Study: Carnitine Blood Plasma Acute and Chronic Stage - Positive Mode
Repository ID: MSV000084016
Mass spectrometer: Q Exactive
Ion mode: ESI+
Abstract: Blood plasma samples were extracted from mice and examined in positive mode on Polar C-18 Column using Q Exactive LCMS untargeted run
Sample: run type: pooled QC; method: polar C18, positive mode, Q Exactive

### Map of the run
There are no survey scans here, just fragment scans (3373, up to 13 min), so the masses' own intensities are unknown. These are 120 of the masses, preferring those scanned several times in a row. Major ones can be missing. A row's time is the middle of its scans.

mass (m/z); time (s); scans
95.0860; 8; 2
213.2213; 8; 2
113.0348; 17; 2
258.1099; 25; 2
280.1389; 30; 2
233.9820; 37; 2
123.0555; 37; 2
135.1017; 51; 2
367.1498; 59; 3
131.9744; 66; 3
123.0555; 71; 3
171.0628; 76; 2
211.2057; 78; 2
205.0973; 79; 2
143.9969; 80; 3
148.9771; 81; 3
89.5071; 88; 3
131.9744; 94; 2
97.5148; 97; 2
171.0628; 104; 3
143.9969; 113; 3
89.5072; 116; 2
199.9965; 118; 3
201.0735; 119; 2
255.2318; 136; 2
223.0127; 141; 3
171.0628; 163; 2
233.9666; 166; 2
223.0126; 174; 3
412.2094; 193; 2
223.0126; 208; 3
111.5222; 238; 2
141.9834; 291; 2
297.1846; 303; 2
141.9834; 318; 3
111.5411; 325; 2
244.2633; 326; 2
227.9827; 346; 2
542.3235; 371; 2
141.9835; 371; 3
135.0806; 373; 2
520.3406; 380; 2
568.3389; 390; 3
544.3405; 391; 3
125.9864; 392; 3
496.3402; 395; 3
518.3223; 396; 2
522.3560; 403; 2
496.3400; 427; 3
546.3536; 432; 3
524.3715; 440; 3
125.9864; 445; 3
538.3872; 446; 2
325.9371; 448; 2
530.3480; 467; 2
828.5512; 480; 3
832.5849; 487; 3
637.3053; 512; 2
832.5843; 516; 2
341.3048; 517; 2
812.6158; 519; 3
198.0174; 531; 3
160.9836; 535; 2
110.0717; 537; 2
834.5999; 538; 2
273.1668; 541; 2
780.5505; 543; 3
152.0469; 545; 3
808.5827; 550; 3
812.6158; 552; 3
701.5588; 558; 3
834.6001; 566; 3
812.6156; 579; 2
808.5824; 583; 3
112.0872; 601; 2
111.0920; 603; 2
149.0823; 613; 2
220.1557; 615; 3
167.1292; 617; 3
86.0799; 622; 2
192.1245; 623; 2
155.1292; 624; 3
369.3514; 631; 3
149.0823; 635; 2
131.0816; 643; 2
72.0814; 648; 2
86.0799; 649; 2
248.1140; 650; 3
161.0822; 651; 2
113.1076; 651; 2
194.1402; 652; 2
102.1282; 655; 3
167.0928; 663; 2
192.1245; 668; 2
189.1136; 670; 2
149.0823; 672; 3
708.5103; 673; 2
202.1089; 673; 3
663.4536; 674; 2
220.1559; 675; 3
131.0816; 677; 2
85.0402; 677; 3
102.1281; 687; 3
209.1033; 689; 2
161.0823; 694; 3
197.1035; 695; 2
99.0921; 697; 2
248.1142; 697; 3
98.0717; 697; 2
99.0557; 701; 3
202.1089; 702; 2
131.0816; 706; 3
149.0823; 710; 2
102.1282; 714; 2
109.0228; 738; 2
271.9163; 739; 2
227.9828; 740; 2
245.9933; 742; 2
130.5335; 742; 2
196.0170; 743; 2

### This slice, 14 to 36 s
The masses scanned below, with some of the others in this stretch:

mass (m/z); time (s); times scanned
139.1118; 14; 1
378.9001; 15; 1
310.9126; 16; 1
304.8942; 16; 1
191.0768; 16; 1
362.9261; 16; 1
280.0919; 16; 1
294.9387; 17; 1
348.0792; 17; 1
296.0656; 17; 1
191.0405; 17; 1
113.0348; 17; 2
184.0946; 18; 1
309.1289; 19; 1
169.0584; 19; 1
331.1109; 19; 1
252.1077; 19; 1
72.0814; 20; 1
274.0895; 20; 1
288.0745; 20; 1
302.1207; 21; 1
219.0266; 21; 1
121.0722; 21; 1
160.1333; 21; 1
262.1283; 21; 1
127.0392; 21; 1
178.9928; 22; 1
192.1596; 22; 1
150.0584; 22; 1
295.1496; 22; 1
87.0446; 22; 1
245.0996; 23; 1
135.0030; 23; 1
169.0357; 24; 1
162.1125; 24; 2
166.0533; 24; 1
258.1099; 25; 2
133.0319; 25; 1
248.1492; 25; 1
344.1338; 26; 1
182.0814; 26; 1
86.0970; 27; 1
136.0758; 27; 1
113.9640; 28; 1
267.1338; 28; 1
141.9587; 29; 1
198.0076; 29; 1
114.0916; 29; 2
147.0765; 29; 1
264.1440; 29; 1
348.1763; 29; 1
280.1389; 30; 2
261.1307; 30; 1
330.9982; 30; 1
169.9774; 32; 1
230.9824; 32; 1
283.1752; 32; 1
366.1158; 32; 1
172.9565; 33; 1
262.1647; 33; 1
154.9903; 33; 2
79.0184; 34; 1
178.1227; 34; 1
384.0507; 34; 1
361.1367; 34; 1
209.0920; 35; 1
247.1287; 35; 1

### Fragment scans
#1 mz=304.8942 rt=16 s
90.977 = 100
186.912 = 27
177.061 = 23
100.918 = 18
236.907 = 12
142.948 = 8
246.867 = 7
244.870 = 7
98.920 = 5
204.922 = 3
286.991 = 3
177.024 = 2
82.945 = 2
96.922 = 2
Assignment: Likely inorganic or metal-containing ion. Confidence 0.80.

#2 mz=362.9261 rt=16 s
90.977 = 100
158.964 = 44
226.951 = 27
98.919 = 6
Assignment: Likely salt cluster ion. Confidence 0.80.

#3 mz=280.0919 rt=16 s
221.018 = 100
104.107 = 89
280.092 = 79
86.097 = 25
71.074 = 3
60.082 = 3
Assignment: Putatively Glycero-3-phosphocholine (C8H20NO6P, [M+Na]+): C[N+](C)(C)CCOP(=O)([O-])OCC(O)CO.
Peaks: m/z 60.082 C3H10N+ protonated trimethylamine | m/z 86.097 C5H12N+ | m/z 104.107 C5H14NO+ choline | m/z 221.018 C5H11NaO6P+ from *CCOP(=O)([O-])OCC(O)CO | m/z 280.092 C8H20NNaO6P+ precursor

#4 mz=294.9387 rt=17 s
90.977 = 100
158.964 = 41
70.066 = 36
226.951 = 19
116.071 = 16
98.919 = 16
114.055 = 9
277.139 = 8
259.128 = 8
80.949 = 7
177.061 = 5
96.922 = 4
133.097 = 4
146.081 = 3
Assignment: Small ions: 70.066 C4H8N+. Commonly read as 70.066 (proline immonium), though other structures fit.

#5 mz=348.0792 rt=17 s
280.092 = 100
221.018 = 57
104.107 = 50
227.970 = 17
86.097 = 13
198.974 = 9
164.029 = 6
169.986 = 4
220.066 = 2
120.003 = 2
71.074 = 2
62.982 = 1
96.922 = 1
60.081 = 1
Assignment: Small ions: 104.107 C5H14NO+, 86.097 C5H12N+. Commonly read as 104.107 (choline), though other structures fit.

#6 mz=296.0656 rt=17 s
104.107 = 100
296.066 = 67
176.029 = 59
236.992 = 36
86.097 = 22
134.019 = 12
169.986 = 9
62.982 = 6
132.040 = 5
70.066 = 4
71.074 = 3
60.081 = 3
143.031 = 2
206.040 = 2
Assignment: Comes out with scan 3, and the two masses fit one molecule, C8H20NO6P, as [M+Na]+ there and [M+K]+ here. Likely Glycero-3-phosphocholine, C[N+](C)(C)CCOP(=O)([O-])OCC(O)CO (C8H20NO6P, [M+K]+). Confidence 0.77.
Chance of each structure for C8H20NO6P [M+K]+: Glycero-3-phosphocholine, C[N+](C)(C)CCOP(=O)([O-])OCC(O)CO 77% | something else 23%
Peaks: m/z 86.097 C5H12N+ | m/z 104.107 C5H14NO+ choline | m/z 236.992 C5H11KO6P+ from *CCOP(=O)([O-])OCC(O)CO | m/z 296.066 C8H20KNO6P+ precursor

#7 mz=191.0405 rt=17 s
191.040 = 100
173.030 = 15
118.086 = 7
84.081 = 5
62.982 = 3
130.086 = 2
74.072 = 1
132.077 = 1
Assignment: Precursor loses H2O to 173.030.

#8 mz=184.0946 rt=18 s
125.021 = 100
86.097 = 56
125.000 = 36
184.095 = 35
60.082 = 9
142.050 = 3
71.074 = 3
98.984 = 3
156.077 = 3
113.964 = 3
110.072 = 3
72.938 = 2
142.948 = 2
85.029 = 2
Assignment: Ion C7H15NNaO3+, likely [M+Na]+ of C7H15NO3; structure open. This ion alone may not settle the call. Confidence 0.85.
Peaks: m/z 60.082 C3H10N+ | m/z 86.097 C5H12N+ (C2H3NaO3 lost) | m/z 125.021 C4H6NaO3+ (C3H9N lost) | m/z 184.095 C7H15NNaO3+ precursor

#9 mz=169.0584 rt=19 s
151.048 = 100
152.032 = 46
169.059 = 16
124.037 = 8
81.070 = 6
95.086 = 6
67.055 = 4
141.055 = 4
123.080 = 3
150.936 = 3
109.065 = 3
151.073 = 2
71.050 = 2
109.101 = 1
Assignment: Glutamine, NC(=O)CCC(N)C(=O)O; C5H10N2O3, [M+Na]+. No standard was run. Confidence 0.92.
Chance of each structure for C5H10N2O3 [M+Na]+: Glutamine, NC(=O)CCC(N)C(=O)O 92% | something else 8%
Peaks: m/z 67.055 C5H7+ | m/z 124.037 C4H7NNaO2+ (CH3NO lost) | m/z 151.048 C5H8N2NaO2+ (H2O lost) | m/z 152.032 C5H7NNaO3+ (NH3 lost) | m/z 169.059 C5H10N2NaO3+ precursor

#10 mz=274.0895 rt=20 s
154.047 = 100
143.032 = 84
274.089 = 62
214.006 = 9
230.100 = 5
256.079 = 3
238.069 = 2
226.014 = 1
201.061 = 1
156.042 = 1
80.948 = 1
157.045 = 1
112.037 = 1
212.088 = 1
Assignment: Likely CC(NC(C=O)C(O)C(O)C(O)CO)C(=O)O (C9H17NO7, [M+Na]+). Confidence 0.81.
Chance of each structure for C9H17NO7 [M+Na]+: CC(NC(C=O)C(O)C(O)C(O)CO)C(=O)O 81% | CC(NC1C(O)OC(CO)C(O)C1O)C(=O)O (in silico) 3% | something else 16%
Peaks: m/z 143.032 C4H8NaO4+ | m/z 154.047 C5H9NNaO3+ | m/z 230.100 C8H17NNaO5+ (CO2 lost) | m/z 274.089 C9H17NNaO7+ precursor

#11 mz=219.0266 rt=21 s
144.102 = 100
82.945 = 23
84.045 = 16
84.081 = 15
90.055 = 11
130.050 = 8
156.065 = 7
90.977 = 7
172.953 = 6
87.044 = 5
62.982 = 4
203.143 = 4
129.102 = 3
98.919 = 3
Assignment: Small ions: 130.050 C5H8NO3+, 90.055 C3H8NO2+, 84.045 C4H6NO+. Commonly read as 84.045 (glutamate or glutamine fragment), though other structures fit.

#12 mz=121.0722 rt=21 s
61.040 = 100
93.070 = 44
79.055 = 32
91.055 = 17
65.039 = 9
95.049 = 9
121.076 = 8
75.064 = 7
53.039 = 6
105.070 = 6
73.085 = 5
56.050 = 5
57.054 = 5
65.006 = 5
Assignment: Possibly a dimer of the ion at 61.040.

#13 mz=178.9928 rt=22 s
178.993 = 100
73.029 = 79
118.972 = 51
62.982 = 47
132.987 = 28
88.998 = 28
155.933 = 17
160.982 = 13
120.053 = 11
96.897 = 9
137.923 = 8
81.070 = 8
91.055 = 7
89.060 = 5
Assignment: Precursor loses H2O to 160.982, CH2O2 to 132.987, C2H4O2 to 118.972.

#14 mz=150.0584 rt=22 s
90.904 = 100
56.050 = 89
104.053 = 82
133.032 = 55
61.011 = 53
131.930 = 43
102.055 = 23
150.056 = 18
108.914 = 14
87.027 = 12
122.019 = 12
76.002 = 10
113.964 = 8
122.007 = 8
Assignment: Likely Methionine, CSCCC(N)C(=O)O (C5H11NO2S, [M+H]+). Confidence 0.84.
Chance of each structure for C5H11NO2S [M+H]+: Methionine, CSCCC(N)C(=O)O 84% | something else 16%
Peaks: m/z 56.050 C3H6N+ (C2H6O2S lost) | m/z 61.011 C2H5S+ (C3H7NO2 lost) | m/z 87.027 C4H7S+ (CH5NO2 lost) | m/z 102.055 C4H8NO2+ (CH4S lost) | m/z 104.053 C4H10NS+ (CH2O2 lost) | m/z 133.032 C5H9O2S+ (NH3 lost)

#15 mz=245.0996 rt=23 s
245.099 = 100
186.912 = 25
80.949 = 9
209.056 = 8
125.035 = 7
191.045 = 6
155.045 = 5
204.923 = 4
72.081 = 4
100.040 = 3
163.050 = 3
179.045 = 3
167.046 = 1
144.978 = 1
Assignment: Best ion formula, uncertain: C9H18NaO6+. This ion alone may not settle the call.

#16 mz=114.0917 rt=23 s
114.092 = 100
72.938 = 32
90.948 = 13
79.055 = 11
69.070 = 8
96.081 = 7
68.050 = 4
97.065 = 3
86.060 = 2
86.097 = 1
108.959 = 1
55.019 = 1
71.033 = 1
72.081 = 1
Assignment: Ion C6H12NO+, likely [M+H]+ of C6H11NO; structure open.

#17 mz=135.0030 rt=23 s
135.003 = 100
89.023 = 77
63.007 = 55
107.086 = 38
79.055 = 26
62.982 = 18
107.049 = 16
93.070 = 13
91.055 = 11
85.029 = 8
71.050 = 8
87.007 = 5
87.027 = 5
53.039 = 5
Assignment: Unassigned.

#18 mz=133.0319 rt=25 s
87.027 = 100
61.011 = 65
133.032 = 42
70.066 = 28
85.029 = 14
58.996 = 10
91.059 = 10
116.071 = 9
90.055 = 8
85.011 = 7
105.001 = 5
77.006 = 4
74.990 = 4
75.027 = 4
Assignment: Appears at about the same time as scan 14, and together they fit one molecule, C5H11NO2S, as [M+H]+ there and [M+H-NH3]+ here. Without that clue: Precursor loses CH2O2 to 87.027, CH4S to 85.029. Small ions: 85.029 C4H5O2+.

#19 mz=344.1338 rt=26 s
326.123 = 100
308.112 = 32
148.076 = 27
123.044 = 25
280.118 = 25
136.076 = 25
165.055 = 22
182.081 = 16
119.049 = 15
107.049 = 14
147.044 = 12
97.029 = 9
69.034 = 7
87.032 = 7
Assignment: Ion C15H22NO8+, likely [M+H]+ of C15H21NO8; structure open. Confidence 0.99.
Chance of each structure for C15H21NO8 [M+H]+: N-(1-deoxy-fructopyranos-1-yl)-tyrosine betaine, O=C(O)C(Cc1ccc(O)cc1)NCC1(O)OCC(O)C(O)C1O 18% | N-Fructosyl tyrosine, O=C(O)C(Cc1ccc(O)cc1)NCC1(O)OC(CO)C(O)C1O 17% | O=C(O)C(Cc1ccc(O)cc1)NCC(=O)C(O)C(O)C(O)CO 3% | something else 62%
Peaks: m/z 69.034 C4H5O+ | m/z 97.029 C5H5O2+ | m/z 107.049 C7H7O+ | m/z 119.049 C8H7O+ | m/z 123.044 C7H7O2+ | m/z 136.076 C8H10NO+ | m/z 147.044 C9H7O2+ | m/z 148.076 C9H10NO+ | m/z 165.055 C9H9O3+ | m/z 182.081 C9H12NO3+ | m/z 280.118 C14H18NO5+ (CH2O2 + H2O lost) | m/z 308.112 C15H18NO6+ (2 H2O lost) | m/z 326.123 C15H20NO7+ (H2O lost)

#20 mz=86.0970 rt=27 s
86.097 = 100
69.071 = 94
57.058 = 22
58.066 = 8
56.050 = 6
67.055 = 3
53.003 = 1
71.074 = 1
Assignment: Ion C5H12N+, likely [M+H]+ of C5H11N; structure open. Confidence 0.82.
Peaks: m/z 56.050 C3H6N+ (C2H6 lost) | m/z 58.066 C3H8N+ (C2H4 lost) | m/z 69.071 C5H9+ (NH3 lost) | m/z 86.097 C5H12N+ precursor

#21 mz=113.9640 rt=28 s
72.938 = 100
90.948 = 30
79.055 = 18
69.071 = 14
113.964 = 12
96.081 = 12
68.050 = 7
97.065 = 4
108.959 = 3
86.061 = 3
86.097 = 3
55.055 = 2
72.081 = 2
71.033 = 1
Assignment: Probably not a sample metabolite as such: iron adduct ion, FeC2H4NO+. Confidence 0.97.

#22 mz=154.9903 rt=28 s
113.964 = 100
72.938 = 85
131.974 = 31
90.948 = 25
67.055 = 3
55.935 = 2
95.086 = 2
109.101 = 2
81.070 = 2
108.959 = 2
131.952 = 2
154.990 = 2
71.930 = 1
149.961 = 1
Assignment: Likely inorganic or metal-containing ion. Confidence 0.80.

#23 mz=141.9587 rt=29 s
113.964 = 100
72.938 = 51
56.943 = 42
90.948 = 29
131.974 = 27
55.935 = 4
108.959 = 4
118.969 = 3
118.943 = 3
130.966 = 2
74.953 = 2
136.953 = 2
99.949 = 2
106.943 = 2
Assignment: Likely inorganic or metal-containing ion. Confidence 0.80.

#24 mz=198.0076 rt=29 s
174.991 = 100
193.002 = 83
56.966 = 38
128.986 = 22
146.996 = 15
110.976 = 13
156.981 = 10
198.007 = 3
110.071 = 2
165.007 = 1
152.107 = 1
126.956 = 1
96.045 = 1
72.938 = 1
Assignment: Probably not a sample metabolite as such: calcium adduct ion, CaC6H8NO4+. Confidence 0.94.

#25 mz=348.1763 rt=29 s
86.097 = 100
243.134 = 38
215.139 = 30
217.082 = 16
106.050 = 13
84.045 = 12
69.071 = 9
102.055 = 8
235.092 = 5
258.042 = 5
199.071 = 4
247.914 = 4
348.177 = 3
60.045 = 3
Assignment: [M+H]+ of C14H25N3O7; a weak lead is Ile-Glu-Ser, CCC(C)C(N)C(=O)NC(CCC(=O)O)C(=O)NC(CO)C(=O)O or something close to it. Confidence 0.58.
Peaks: m/z 69.071 C5H9+ | m/z 84.045 C4H6NO+ | m/z 86.097 C5H12N+ | m/z 102.055 C4H8NO2+ | m/z 106.050 C3H8NO3+ | m/z 199.071 C8H11N2O4+ | m/z 215.139 C10H19N2O3+ | m/z 217.082 C8H13N2O5+ | m/z 243.134 C11H19N2O4+ | m/z 348.177 C14H26N3O7+ precursor

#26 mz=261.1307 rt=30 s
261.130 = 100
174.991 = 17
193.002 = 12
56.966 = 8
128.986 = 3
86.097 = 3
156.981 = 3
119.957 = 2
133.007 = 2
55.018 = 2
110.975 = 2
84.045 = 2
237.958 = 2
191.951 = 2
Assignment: Small ions: 84.045 C4H6NO+, 55.018 C3H3O+.

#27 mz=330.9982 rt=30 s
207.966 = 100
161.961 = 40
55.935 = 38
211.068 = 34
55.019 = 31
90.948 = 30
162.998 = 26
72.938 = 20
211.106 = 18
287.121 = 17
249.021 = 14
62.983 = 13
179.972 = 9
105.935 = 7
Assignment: Likely inorganic or metal-containing ion. Confidence 0.80.

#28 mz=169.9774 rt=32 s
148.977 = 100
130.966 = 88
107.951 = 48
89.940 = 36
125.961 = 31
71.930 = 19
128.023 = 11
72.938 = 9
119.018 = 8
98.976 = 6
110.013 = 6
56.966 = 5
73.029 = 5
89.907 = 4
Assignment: Likely inorganic or metal-containing ion. Confidence 0.80.

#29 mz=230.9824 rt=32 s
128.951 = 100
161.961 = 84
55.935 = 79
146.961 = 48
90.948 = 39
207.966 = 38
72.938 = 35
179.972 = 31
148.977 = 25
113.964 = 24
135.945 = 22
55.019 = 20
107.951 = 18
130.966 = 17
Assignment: Likely inorganic or metal-containing ion. Confidence 0.80.

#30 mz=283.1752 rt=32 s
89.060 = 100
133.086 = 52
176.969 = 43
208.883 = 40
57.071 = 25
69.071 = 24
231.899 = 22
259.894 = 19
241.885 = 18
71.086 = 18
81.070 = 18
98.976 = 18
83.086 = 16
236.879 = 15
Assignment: Tentatively Hexaethylene glycol, OCCOCCOCCOCCOCCOCCO (C12H26O7, [M+H]+). Confidence 0.58. Likely class: Organooxygen compounds.
Chance of each structure for C12H26O7 [M+H]+: Hexaethylene glycol, OCCOCCOCCOCCOCCOCCO 58% | something else 42%
Peaks: m/z 57.071 C4H9+ | m/z 69.071 C5H9+ | m/z 71.086 C5H11+ | m/z 81.070 C6H9+ | m/z 83.086 C6H11+ | m/z 89.060 C4H9O2+ | m/z 133.086 C6H13O3+

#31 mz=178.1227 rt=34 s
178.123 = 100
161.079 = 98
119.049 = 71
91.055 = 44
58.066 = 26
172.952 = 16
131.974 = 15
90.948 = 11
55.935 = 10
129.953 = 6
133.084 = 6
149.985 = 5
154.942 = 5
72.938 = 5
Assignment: Ion C11H16NO+, likely [M+H]+ of C11H15NO; structure open.

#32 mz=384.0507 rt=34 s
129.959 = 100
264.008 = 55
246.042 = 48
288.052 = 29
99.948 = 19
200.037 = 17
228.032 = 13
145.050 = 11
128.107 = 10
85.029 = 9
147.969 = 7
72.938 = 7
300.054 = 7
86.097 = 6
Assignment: Small ions: 86.097 C5H12N+, 85.029 C4H5O2+.

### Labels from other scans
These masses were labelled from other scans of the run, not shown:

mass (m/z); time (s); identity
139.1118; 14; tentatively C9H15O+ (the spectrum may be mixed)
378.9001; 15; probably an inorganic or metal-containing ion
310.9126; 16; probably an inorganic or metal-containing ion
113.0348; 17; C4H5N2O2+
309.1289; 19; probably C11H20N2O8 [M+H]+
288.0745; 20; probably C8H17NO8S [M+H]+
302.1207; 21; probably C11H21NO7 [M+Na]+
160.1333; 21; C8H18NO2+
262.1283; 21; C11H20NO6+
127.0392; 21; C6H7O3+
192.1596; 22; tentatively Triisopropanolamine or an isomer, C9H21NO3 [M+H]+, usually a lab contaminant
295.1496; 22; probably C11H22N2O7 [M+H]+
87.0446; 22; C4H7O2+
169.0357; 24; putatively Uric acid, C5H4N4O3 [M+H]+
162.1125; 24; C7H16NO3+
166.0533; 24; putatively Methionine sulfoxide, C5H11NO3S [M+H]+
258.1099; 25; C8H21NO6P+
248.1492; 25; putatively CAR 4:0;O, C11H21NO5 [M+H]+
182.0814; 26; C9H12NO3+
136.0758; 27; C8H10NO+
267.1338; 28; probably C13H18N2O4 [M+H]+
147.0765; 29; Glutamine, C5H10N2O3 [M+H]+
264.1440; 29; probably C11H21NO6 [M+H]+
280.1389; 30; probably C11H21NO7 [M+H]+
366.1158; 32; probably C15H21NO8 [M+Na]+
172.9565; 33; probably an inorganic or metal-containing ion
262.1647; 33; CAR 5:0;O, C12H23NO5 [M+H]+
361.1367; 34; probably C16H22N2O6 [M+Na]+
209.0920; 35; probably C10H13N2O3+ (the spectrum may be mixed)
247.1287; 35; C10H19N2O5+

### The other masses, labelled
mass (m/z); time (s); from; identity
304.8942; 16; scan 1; probably an inorganic or metal-containing ion
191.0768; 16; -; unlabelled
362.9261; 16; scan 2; probably a salt cluster ion
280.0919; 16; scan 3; putatively Glycero-3-phosphocholine, C8H20NO6P [M+Na]+
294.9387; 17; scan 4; unlabelled
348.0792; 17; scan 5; unlabelled
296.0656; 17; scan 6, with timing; probably [M+K]+ of the molecule that gives 280.0919 (putatively Glycero-3-phosphocholine)
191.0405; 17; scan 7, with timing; probably [M+2Na-H]+ of the molecule that gives 169.0584 (Glutamine)
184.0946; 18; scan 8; probably C7H15NO3 [M+Na]+
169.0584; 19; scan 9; Glutamine, C5H10N2O3 [M+Na]+
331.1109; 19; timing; probably [M+Na]+ of the molecule that gives 309.1289 (C11H20N2O8)
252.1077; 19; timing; probably [M+H]+ of the molecule that gives 274.0895 (likely CC(NC(C=O)C(O)C(O)C(O)CO)C(=O)O)
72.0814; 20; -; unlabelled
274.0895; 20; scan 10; likely CC(NC(C=O)C(O)C(O)C(O)CO)C(=O)O, C9H17NO7 [M+Na]+
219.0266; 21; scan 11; unlabelled
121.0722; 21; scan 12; unlabelled
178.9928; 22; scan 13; unlabelled
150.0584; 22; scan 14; likely Methionine, C5H11NO2S [M+H]+
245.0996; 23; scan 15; tentatively C9H18NaO6+
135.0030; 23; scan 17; unlabelled
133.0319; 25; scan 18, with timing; probably [M+H-NH3]+ of the molecule that gives 150.0584 (likely Methionine)
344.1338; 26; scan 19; probably C15H21NO8 [M+H]+
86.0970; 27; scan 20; probably C5H11N [M+H]+
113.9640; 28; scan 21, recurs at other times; probably an iron adduct ion (perhaps background, or a peak's tail)
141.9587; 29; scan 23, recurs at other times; probably an inorganic or metal-containing ion (perhaps background, or a peak's tail)
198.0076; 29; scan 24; probably a calcium adduct ion
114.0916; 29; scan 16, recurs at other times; probably C6H11NO [M+H]+ (perhaps background, or a peak's tail)
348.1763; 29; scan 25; tentatively Ile-Glu-Ser or an isomer, C14H25N3O7 [M+H]+
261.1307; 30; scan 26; unlabelled
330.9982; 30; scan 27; probably an inorganic or metal-containing ion
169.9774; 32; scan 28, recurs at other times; probably an inorganic or metal-containing ion (perhaps background, or a peak's tail)
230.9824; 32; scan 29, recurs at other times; probably an inorganic or metal-containing ion (perhaps background, or a peak's tail)
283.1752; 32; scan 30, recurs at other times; tentatively Hexaethylene glycol, C12H26O7 [M+H]+, usually a lab contaminant (perhaps background, or a peak's tail)
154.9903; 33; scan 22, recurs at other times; probably an inorganic or metal-containing ion (perhaps background, or a peak's tail)
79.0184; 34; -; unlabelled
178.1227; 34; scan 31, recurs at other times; probably C11H15NO [M+H]+ (perhaps background, or a peak's tail)
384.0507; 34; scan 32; unlabelled

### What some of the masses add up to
- At 16 s, 2 masses probably come from one molecule, putatively Glycero-3-phosphocholine (C8H20NO6P): 280.0919 [M+Na]+ and 296.0656 [M+K]+.
- At 19 s, 2 masses probably come from one molecule, C11H20N2O8: 309.1289 [M+H]+ and 331.1109 [M+Na]+.
- At 19 s, 2 masses probably come from one molecule, Glutamine (C5H10N2O3): 169.0584 [M+Na]+ and 191.0405 [M+2Na-H]+.
- At 20 s, 2 masses probably come from one molecule, likely CC(NC(C=O)C(O)C(O)C(O)CO)C(=O)O (C9H17NO7): 274.0895 [M+Na]+ and 252.1077 [M+H]+.
- At 22 s, 2 masses probably come from one molecule, likely Methionine (C5H11NO2S): 150.0584 [M+H]+ and 133.0319 [M+H-NH3]+.